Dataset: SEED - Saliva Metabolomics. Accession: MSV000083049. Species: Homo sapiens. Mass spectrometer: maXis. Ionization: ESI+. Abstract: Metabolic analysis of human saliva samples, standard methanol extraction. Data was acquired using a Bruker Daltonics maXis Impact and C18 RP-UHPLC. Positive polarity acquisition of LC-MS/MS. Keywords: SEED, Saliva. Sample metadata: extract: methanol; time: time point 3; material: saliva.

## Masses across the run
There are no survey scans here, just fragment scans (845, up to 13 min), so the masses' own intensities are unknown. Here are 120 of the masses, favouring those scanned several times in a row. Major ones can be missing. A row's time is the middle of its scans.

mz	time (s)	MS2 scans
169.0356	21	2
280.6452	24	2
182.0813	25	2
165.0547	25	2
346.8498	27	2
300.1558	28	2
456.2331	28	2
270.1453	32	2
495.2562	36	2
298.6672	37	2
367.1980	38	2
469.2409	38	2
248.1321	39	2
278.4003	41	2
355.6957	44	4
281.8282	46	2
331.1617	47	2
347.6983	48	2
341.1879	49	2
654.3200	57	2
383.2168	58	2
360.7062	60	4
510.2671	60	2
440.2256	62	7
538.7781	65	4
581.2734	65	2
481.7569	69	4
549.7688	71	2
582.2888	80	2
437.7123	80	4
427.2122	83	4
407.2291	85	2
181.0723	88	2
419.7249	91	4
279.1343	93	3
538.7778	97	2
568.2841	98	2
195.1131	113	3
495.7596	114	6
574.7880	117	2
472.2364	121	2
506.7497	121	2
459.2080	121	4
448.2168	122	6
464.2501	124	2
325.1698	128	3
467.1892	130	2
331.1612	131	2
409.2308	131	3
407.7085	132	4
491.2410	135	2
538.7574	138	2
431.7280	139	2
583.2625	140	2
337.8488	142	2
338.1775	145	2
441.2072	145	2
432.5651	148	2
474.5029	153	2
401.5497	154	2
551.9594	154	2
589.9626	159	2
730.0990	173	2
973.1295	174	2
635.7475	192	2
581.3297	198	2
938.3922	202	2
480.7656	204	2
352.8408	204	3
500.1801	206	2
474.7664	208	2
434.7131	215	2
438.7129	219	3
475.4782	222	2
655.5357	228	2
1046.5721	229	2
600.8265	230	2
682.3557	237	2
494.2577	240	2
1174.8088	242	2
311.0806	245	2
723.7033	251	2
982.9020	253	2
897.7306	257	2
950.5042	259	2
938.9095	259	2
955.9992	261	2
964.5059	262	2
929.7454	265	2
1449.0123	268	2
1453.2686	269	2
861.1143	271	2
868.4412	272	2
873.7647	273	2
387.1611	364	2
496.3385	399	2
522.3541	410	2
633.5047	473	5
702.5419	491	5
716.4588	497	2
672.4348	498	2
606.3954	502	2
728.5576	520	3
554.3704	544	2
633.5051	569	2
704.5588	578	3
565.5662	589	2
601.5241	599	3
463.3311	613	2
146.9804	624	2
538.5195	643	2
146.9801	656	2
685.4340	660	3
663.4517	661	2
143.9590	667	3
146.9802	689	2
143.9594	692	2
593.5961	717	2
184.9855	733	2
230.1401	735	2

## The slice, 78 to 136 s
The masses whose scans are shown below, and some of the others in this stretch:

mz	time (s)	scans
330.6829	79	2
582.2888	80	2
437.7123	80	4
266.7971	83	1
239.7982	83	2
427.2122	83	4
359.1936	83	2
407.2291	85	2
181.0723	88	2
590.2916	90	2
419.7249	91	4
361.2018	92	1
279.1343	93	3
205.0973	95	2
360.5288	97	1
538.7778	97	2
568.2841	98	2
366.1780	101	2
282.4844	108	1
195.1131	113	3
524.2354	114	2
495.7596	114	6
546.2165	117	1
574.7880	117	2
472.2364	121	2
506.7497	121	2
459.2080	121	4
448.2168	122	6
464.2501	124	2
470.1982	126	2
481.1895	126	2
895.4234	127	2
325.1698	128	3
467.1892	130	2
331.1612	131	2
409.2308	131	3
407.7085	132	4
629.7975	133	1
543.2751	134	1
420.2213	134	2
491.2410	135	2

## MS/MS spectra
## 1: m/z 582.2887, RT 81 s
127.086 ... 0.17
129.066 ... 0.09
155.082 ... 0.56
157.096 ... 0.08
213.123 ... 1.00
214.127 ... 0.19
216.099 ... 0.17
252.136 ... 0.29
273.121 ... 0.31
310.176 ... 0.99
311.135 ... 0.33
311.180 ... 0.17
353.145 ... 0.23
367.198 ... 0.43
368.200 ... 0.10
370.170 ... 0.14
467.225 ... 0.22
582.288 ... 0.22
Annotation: Ion C25H40N7O9+, likely [M+H]+ of C25H39N7O9; structure open.
Ranked candidates for C25H39N7O9 [M+H]+: 22% NC(=O)CCC(NC(=O)C(N)CO)C(=O)NCC(=O)N1CCCC1C(=O)N1CCCC1C(=O)N1CCCC1C(=O)O (in silico); 78% something else
Fragment ions: 127.086 = C6H11N2O+; 129.066 = C5H9N2O2+; 155.082 = C7H11N2O2+; 213.123 = C10H17N2O3+; 353.145 = C15H21N4O6+; 582.288 = precursor

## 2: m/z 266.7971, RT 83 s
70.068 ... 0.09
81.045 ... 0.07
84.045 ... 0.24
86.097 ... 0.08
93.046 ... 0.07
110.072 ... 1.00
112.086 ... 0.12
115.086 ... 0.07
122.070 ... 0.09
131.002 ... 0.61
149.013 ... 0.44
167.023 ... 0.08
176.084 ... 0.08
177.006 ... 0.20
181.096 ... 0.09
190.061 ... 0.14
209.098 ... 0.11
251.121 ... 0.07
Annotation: Formula: undetermined. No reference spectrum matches.

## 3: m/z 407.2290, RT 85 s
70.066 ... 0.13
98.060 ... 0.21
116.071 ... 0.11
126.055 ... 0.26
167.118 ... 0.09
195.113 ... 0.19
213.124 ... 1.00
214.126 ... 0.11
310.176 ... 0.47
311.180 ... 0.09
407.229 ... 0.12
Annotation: Ion C20H31N4O5+, likely [M+H]+ of C20H30N4O5; structure open.
Ranked candidates for C20H30N4O5 [M+H]+: 22% O=C(O)C1CCCN1C(=O)C1CCCN1C(=O)C1CCCN1C(=O)C1CCCN1 (in silico); 4% O=C(OC(=O)C1CCCN1C(=O)C1CCCN1)C1CCCN1C(=O)C1CCCN1; 74% something else
Fragment ions: 70.066 = C4H8N+; 98.060 = C5H8NO+; 116.071 = C5H10NO2+; 126.055 = C6H8NO2+; 167.118 = C9H15N2O+; 195.113 = C10H15N2O2+; 213.124 = C10H17N2O3+ (C10H14N2O2 lost); 310.176 = C15H24N3O4+ (C5H7NO lost); 407.229 = precursor

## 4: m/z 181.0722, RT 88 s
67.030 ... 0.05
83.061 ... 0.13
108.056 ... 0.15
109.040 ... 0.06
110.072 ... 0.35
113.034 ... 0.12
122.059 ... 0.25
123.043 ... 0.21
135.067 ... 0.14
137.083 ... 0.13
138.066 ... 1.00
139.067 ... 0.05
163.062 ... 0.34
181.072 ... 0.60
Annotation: [M+H]+ of Theobromine (C7H8N4O2); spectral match. O=c1[nH]c(=O)n(C)c2ncn(C)c12.
Fragment ions: 67.030 = C3H3N2+ (C4H6N2O2 lost); 83.061 = C4H7N2+ (C3H2N2O2 lost); 108.056 = C5H6N3+ (C2H3NO2 lost); 109.040 = C5H5N2O+ (C2H4N2O lost); 110.072 = C5H8N3+ (C2HNO2 lost); 113.034 = C4H5N2O2+ (C3H4N2 lost); 122.059 = C5H6N4+•; 135.067 = C6H7N4+ (CH2O2 lost); 137.083 = C6H9N4+ (CO2 lost); 138.066 = C6H8N3O+ (HNCO lost); 163.062 = C7H7N4O+ (H2O lost); 181.072 = precursor

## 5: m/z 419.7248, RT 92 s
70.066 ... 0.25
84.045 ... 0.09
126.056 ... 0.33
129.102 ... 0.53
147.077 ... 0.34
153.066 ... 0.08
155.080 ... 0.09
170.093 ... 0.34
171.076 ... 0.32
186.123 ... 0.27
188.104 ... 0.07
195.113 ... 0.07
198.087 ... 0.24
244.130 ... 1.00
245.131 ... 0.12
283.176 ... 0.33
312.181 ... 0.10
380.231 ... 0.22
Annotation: Small ions: 171.076 C7H11N2O3+, 126.056 C6H8NO2+, 84.045 C4H6NO+. Formula: undetermined. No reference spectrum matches.

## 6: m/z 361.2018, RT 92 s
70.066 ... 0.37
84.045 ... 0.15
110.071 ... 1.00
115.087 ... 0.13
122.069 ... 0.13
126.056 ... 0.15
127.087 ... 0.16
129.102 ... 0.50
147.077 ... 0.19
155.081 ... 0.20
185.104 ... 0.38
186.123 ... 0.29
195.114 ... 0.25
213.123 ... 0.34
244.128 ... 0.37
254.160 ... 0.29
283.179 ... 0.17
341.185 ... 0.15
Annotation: Small ions: 127.087 C6H11N2O+, 115.087 C5H11N2O+, 84.045 C4H6NO+, 70.066 C4H8N+. Formula: undetermined. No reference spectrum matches.

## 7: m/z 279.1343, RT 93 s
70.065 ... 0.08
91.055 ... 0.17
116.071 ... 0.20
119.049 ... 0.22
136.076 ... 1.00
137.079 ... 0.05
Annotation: Neutral formula C14H18N2O4 ([M+H]+); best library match tyrosyl-proline, SMILES NC(Cc1ccc(O)cc1)C(=O)N1CCCC1C(=O)O.
Fragment ions: 70.065 = C4H8N+ pyrrolinium (proline/pyrrolidine immonium); 91.055 = C7H7+ benzyl/tropylium; 116.071 = C5H10NO2+ (*N1CCCC1C(=O)O); 119.049 = C8H7O+ (C6H12N2O3 lost); 136.076 = C8H10NO+ tyrosine immonium

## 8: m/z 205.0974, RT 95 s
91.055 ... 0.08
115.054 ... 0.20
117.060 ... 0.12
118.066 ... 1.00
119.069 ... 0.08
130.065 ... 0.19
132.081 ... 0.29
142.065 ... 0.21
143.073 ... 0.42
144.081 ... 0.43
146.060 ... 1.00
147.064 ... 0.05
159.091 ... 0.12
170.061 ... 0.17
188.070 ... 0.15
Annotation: Level 2: Tryptophan | C11H12N2O2 | [M+H]+ | NC(Cc1c[nH]c2ccccc12)C(=O)O.
Fragment ions: 91.055 = C7H7+ (C4H6N2O2 lost); 115.054 = C9H7+ (C2H6N2O2 lost); 118.066 = C8H8N+ (*c1c[nH]c2ccccc12); 130.065 = C9H8N+ indolylmethyl (quinolinium); 132.081 = C9H10N+ (*Cc1c[nH]c2ccccc12); 142.065 = C10H8N+ (CH5NO2 lost); 143.073 = C10H9N+•; 144.081 = C10H10N+ (CH3NO2 lost); 146.060 = C9H8NO+ (C2H5NO lost); 159.091 = C10H11N2+ tryptophan immonium; 170.061 = C11H8NO+ (H2O + NH3 lost); 188.070 = C11H10NO2+ (NH3 lost)

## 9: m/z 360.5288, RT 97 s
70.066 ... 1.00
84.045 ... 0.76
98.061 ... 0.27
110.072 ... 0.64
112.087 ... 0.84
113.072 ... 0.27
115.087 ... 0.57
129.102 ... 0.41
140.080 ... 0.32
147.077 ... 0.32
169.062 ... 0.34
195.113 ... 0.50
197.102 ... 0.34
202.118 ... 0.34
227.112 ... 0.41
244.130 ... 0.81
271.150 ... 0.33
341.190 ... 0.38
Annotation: Small ions: 115.087 C5H11N2O+, 98.061 C5H8NO+, 84.045 C4H6NO+, 70.066 C4H8N+. Formula: undetermined. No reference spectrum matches.

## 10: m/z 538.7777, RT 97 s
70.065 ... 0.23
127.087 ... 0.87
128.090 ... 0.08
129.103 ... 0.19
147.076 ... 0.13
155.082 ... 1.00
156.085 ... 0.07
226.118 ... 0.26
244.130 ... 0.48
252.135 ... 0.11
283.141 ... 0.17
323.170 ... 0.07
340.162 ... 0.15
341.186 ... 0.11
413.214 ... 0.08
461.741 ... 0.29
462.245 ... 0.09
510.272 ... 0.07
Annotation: Small ions: 147.076 C5H11N2O3+, 70.065 C4H8N+. Formula: undetermined. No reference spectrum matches.

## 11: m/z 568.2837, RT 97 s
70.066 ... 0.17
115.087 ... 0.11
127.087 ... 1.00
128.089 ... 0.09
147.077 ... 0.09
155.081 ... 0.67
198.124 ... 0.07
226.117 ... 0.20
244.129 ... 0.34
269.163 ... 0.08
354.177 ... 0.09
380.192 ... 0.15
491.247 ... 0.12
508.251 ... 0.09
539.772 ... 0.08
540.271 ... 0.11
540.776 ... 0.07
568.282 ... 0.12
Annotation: Small ions: 127.087 C6H11N2O+, 115.087 C5H11N2O+, 70.066 C4H8N+. Formula: undetermined. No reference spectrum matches.

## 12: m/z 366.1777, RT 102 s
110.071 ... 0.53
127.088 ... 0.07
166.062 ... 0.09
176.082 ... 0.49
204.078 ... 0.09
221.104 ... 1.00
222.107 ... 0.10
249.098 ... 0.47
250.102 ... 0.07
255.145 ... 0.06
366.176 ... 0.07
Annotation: The ion is C16H24N5O5+. Class: Polypeptides.
Ranked candidates: 14% CC(C)C(NC(=O)C(Cc1cnc[nH]1)NC(=O)C(N)CCC(=O)O)C(=O)O as [M+H-H2O]+; 12% CC(C)C(NC(=O)C(Cc1cnc[nH]1)NC(=O)C1CCC(=O)N1)C(=O)O as [M+H]+ (in silico); 74% something else
Fragment ions: 110.071 = C5H8N3+; 127.088 = C6H11N2O+; 166.062 = C7H8N3O2+; 176.082 = C9H10N3O+ (C7H14N2O4 lost); 221.104 = C10H13N4O2+ (C6H11NO3 lost); 249.098 = C11H13N4O3+ (C5H11NO2 lost); 255.145 = C11H19N4O3+ (C5H5NO2 lost); 366.176 = precursor

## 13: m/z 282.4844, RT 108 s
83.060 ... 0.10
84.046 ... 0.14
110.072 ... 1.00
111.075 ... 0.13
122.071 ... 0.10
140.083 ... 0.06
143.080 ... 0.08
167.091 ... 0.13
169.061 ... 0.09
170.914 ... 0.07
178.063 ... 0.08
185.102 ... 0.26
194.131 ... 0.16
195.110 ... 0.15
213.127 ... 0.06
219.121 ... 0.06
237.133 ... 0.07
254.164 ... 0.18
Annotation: Formula: undetermined. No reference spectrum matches.

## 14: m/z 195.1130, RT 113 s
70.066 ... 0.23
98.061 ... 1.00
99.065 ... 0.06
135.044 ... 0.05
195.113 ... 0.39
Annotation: The ion is C10H15N2O2+.
Fragment ions: 70.066 = C4H8N+ (C6H7NO2 lost); 98.061 = C5H8NO+ (C5H7NO lost); 135.044 = C8H7O2+ (C2H8N2 lost); 195.113 = precursor

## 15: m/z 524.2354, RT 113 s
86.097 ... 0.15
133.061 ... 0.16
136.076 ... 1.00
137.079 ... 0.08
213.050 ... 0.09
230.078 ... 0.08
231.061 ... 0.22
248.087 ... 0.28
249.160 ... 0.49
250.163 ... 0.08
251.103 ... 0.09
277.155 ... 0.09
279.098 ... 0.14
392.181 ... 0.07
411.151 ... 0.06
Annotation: Ion C23H34N5O9+, likely [M+H]+ of C23H33N5O9; structure open.
Fragment ions: 86.097 = C5H12N+; 133.061 = C4H9N2O3+; 136.076 = C8H10NO+; 213.050 = C8H9N2O5+; 230.078 = C8H12N3O5+; 231.061 = C8H11N2O6+; 248.087 = C8H14N3O6+; 249.160 = C14H21N2O2+; 251.103 = C12H15N2O4+; 277.155 = C15H21N2O3+; 279.098 = C13H15N2O5+; 392.181 = C19H26N3O6+ (C4H8N2O3 lost); 411.151 = C17H23N4O8+ (C6H11NO lost)

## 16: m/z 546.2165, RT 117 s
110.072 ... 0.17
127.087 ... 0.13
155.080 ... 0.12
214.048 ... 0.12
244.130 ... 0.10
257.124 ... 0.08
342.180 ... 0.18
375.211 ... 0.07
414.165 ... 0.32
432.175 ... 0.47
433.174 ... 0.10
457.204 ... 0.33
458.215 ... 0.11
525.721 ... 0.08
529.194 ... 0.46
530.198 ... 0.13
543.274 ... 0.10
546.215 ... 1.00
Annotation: Comes out with scan 15, and together they fit one molecule, C23H33N5O9, as [M+H]+ there and [M+Na]+ here. The ion is then C23H33N5NaO9+.
Ranked candidates for C23H33N5O9 [M+Na]+: 7% CC(C)CC(N)C(=O)NC(Cc1ccc(O)cc1)C(=O)NC(CC(=O)O)C(=O)NC(CC(N)=O)C(=O)O (in silico); 6% CCC(C)C(N)C(=O)NC(Cc1ccc(O)cc1)C(=O)NC(CC(=O)O)C(=O)NC(CC(N)=O)C(=O)O (in silico); 87% something else
Fragment ions: 127.087 = C6H11N2O+; 214.048 = C10H9NNaO3+; 375.211 = C17H31N2O7+ (C6H2N3NaO2 lost); 457.204 = C21H30N4NaO6+ (C2H3NO3 lost); 458.215 = C20H32N3O9+ (C3HN2Na lost); 546.215 = precursor

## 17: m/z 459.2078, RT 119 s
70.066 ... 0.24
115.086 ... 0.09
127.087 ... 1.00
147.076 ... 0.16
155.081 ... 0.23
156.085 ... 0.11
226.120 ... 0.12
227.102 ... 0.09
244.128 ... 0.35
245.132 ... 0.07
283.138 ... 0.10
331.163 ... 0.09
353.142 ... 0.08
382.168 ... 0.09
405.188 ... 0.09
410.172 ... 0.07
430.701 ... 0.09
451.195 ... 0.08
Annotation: Small ions: 147.076 C5H11N2O3+, 115.086 C5H11N2O+. Formula: undetermined. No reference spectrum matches.

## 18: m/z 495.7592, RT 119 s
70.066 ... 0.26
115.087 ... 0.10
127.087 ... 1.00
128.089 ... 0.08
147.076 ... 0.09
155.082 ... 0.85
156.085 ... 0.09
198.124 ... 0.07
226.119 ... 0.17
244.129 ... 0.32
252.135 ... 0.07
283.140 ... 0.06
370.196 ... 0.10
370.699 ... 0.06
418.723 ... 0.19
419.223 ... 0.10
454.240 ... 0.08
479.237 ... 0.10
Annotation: Small ions: 147.076 C5H11N2O3+, 127.087 C6H11N2O+, 115.087 C5H11N2O+, 70.066 C4H8N+. Formula: undetermined. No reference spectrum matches.

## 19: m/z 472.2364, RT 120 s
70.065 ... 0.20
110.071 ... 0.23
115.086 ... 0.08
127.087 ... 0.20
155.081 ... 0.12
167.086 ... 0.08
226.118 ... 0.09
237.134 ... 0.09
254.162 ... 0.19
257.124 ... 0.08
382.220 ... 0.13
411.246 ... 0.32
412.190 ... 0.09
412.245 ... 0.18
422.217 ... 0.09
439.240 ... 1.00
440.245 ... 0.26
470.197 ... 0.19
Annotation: Small ions: 127.087 C6H11N2O+, 115.086 C5H11N2O+, 110.071 C5H8N3+, 70.065 C4H8N+. Formula: undetermined. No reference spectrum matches.

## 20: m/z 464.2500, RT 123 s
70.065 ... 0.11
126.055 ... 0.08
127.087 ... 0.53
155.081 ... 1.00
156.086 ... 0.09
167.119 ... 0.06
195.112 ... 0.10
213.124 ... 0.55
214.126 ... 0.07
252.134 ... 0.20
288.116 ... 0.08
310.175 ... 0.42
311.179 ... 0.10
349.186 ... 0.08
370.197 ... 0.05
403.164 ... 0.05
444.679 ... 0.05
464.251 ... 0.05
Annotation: [M+H]+ of C22H33N5O6; probably NCC(=O)N1CCCC1C(=O)N1CCCC1C(=O)N1CCCC1C(=O)N1CCCC1C(=O)O or a near isomer.
Fragment ions: 70.065 = C4H8N+; 126.055 = C6H8NO2+; 127.087 = C6H11N2O+; 155.081 = C7H11N2O2+; 167.119 = C9H15N2O+; 195.112 = C10H15N2O2+; 213.124 = C10H17N2O3+; 252.134 = C12H18N3O3+; 310.175 = C15H24N3O4+ (C7H10N2O2 lost); 349.186 = C17H25N4O4+ (C5H9NO2 lost); 370.197 = C17H28N3O6+ (C5H6N2 lost); 464.251 = precursor

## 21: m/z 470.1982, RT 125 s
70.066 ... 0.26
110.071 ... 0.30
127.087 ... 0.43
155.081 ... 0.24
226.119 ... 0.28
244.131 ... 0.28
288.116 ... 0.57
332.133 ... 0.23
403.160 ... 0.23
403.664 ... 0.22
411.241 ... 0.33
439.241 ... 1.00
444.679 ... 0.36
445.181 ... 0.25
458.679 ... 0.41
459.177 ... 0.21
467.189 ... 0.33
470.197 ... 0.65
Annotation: Small ions: 127.087 C6H11N2O+, 70.066 C4H8N+. Formula: undetermined. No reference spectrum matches.

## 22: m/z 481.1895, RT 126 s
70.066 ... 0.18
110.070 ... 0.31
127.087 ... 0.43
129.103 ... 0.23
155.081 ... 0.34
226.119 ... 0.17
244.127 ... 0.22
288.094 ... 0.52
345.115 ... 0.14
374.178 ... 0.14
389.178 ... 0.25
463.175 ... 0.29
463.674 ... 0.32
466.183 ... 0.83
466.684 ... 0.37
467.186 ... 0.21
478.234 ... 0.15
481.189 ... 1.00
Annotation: Small ions: 127.087 C6H11N2O+, 110.070 C5H8N3+, 70.066 C4H8N+. Formula: undetermined. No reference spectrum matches.

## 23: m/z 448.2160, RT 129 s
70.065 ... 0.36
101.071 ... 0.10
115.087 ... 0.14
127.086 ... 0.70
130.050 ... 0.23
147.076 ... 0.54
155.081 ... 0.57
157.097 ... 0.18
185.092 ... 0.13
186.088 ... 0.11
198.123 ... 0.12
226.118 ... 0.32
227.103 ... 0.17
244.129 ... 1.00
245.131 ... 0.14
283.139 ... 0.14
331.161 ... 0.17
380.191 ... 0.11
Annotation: Small ions: 147.076 C5H11N2O3+, 130.050 C5H8NO3+, 115.087 C5H11N2O+, 101.071 C4H9N2O+, 70.065 C4H8N+. Formula: undetermined. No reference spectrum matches.

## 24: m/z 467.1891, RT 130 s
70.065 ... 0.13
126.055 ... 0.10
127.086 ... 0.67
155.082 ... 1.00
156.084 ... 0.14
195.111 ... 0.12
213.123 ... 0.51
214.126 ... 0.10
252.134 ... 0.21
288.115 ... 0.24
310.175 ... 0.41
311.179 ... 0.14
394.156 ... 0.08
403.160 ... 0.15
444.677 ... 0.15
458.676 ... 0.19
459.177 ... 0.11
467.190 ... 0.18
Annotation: Small ions: 155.082 C7H11N2O2+, 126.055 C6H8NO2+, 70.065 C4H8N+. Formula: undetermined. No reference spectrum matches.

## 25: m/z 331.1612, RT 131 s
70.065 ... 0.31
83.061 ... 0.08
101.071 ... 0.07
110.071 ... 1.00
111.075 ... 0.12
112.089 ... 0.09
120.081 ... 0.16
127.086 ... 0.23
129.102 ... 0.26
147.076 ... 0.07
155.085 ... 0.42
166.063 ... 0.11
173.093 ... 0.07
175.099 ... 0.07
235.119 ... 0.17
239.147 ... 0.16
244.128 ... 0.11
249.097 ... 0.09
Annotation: Ion C13H23N4O6+, likely [M+H]+ of C13H22N4O6; structure open. This scan alone may not settle the call.
Fragment ions: 70.065 = C4H8N+; 83.061 = C4H7N2+; 101.071 = C4H9N2O+; 110.071 = C5H8N3+; 120.081 = C8H10N+; 127.086 = C6H11N2O+; 147.076 = C5H11N2O3+ (C8H12N2O3 lost); 166.063 = C9H10O3+•; 175.099 = C9H11N4+; 244.128 = C10H18N3O4+ (C3H5NO2 lost); 249.097 = C11H13N4O3+

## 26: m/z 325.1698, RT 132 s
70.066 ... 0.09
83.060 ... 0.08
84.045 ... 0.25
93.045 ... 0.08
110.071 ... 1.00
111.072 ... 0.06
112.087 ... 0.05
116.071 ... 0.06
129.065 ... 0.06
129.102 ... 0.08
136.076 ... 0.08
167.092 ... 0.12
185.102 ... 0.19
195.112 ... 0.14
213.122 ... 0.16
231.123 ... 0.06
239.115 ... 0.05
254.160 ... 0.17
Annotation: Small ions: 136.076 C8H10NO+, 129.065 C5H9N2O2+, 116.071 C5H10NO2+, 110.071 C5H8N3+, 93.045 C5H5N2+, 84.045 C4H6NO+, 83.060 C4H7N2+, 70.066 C4H8N+. Formula: undetermined. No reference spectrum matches.

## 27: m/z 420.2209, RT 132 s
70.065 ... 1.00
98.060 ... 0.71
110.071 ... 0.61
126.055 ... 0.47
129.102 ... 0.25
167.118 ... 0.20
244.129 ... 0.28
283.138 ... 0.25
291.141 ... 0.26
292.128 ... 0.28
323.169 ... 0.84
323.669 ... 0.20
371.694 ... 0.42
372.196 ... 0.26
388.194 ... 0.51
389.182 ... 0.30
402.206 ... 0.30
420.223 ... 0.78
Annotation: Losses from the precursor: CH4O to 388.194. Small ions: 167.118 C9H15N2O+, 70.065 C4H8N+. Formula: undetermined. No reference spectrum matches.

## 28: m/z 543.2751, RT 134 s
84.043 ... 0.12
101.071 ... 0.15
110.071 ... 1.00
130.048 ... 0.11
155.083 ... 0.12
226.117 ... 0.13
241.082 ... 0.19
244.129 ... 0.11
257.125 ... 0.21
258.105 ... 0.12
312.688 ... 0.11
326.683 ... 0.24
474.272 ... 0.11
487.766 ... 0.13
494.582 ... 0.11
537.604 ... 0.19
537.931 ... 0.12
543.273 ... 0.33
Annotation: Small ions: 110.071 C5H8N3+, 101.071 C4H9N2O+. Formula: undetermined. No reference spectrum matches.

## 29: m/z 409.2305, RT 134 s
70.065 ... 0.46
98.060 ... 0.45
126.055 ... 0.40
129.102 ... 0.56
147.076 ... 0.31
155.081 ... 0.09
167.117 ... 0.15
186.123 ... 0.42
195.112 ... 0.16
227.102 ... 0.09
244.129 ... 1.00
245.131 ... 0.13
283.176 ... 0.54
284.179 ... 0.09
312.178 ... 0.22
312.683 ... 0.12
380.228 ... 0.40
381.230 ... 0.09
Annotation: Small ions: 147.076 C5H11N2O3+, 70.065 C4H8N+. Formula: undetermined. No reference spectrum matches.

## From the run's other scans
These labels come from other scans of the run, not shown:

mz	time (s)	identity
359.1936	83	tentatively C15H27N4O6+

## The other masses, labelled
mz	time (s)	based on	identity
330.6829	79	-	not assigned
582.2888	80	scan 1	probably C25H39N7O9 [M+H]+
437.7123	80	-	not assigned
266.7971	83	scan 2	not assigned
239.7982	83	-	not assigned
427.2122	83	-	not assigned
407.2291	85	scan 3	probably C20H30N4O5 [M+H]+
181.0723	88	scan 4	putatively Theobromine, C7H8N4O2 [M+H]+
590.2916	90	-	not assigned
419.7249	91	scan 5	not assigned
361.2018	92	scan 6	not assigned
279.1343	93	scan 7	putatively tyrosyl-proline, C14H18N2O4 [M+H]+
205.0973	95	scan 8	putatively Tryptophan, C11H12N2O2 [M+H]+
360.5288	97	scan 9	not assigned
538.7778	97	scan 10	not assigned
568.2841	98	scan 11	not assigned
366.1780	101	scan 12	C16H24N5O5+
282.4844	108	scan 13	not assigned
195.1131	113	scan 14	C10H15N2O2+
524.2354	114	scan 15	probably C23H33N5O9 [M+H]+
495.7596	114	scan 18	not assigned
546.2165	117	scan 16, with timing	probably [M+Na]+ of the molecule that gives 524.2354 (C23H33N5O9)
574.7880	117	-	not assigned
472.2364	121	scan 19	not assigned
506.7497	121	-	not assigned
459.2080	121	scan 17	not assigned
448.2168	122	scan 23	not assigned
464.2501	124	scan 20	likely NCC(=O)N1CCCC1C(=O)N1CCCC1C(=O)N1CCCC1C(=O)N1CCCC1C(=O)O or an isomer, C22H33N5O6 [M+H]+
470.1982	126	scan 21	not assigned
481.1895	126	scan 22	not assigned
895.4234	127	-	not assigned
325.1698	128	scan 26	not assigned
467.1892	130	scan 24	not assigned
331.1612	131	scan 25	probably C13H22N4O6 [M+H]+
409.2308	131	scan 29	not assigned
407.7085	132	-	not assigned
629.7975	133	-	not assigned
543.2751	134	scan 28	not assigned
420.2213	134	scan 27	not assigned
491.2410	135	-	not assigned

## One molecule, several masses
- At 114 s, 2 masses probably come from one molecule, C23H33N5O9: 524.2354 [M+H]+ and 546.2165 [M+Na]+.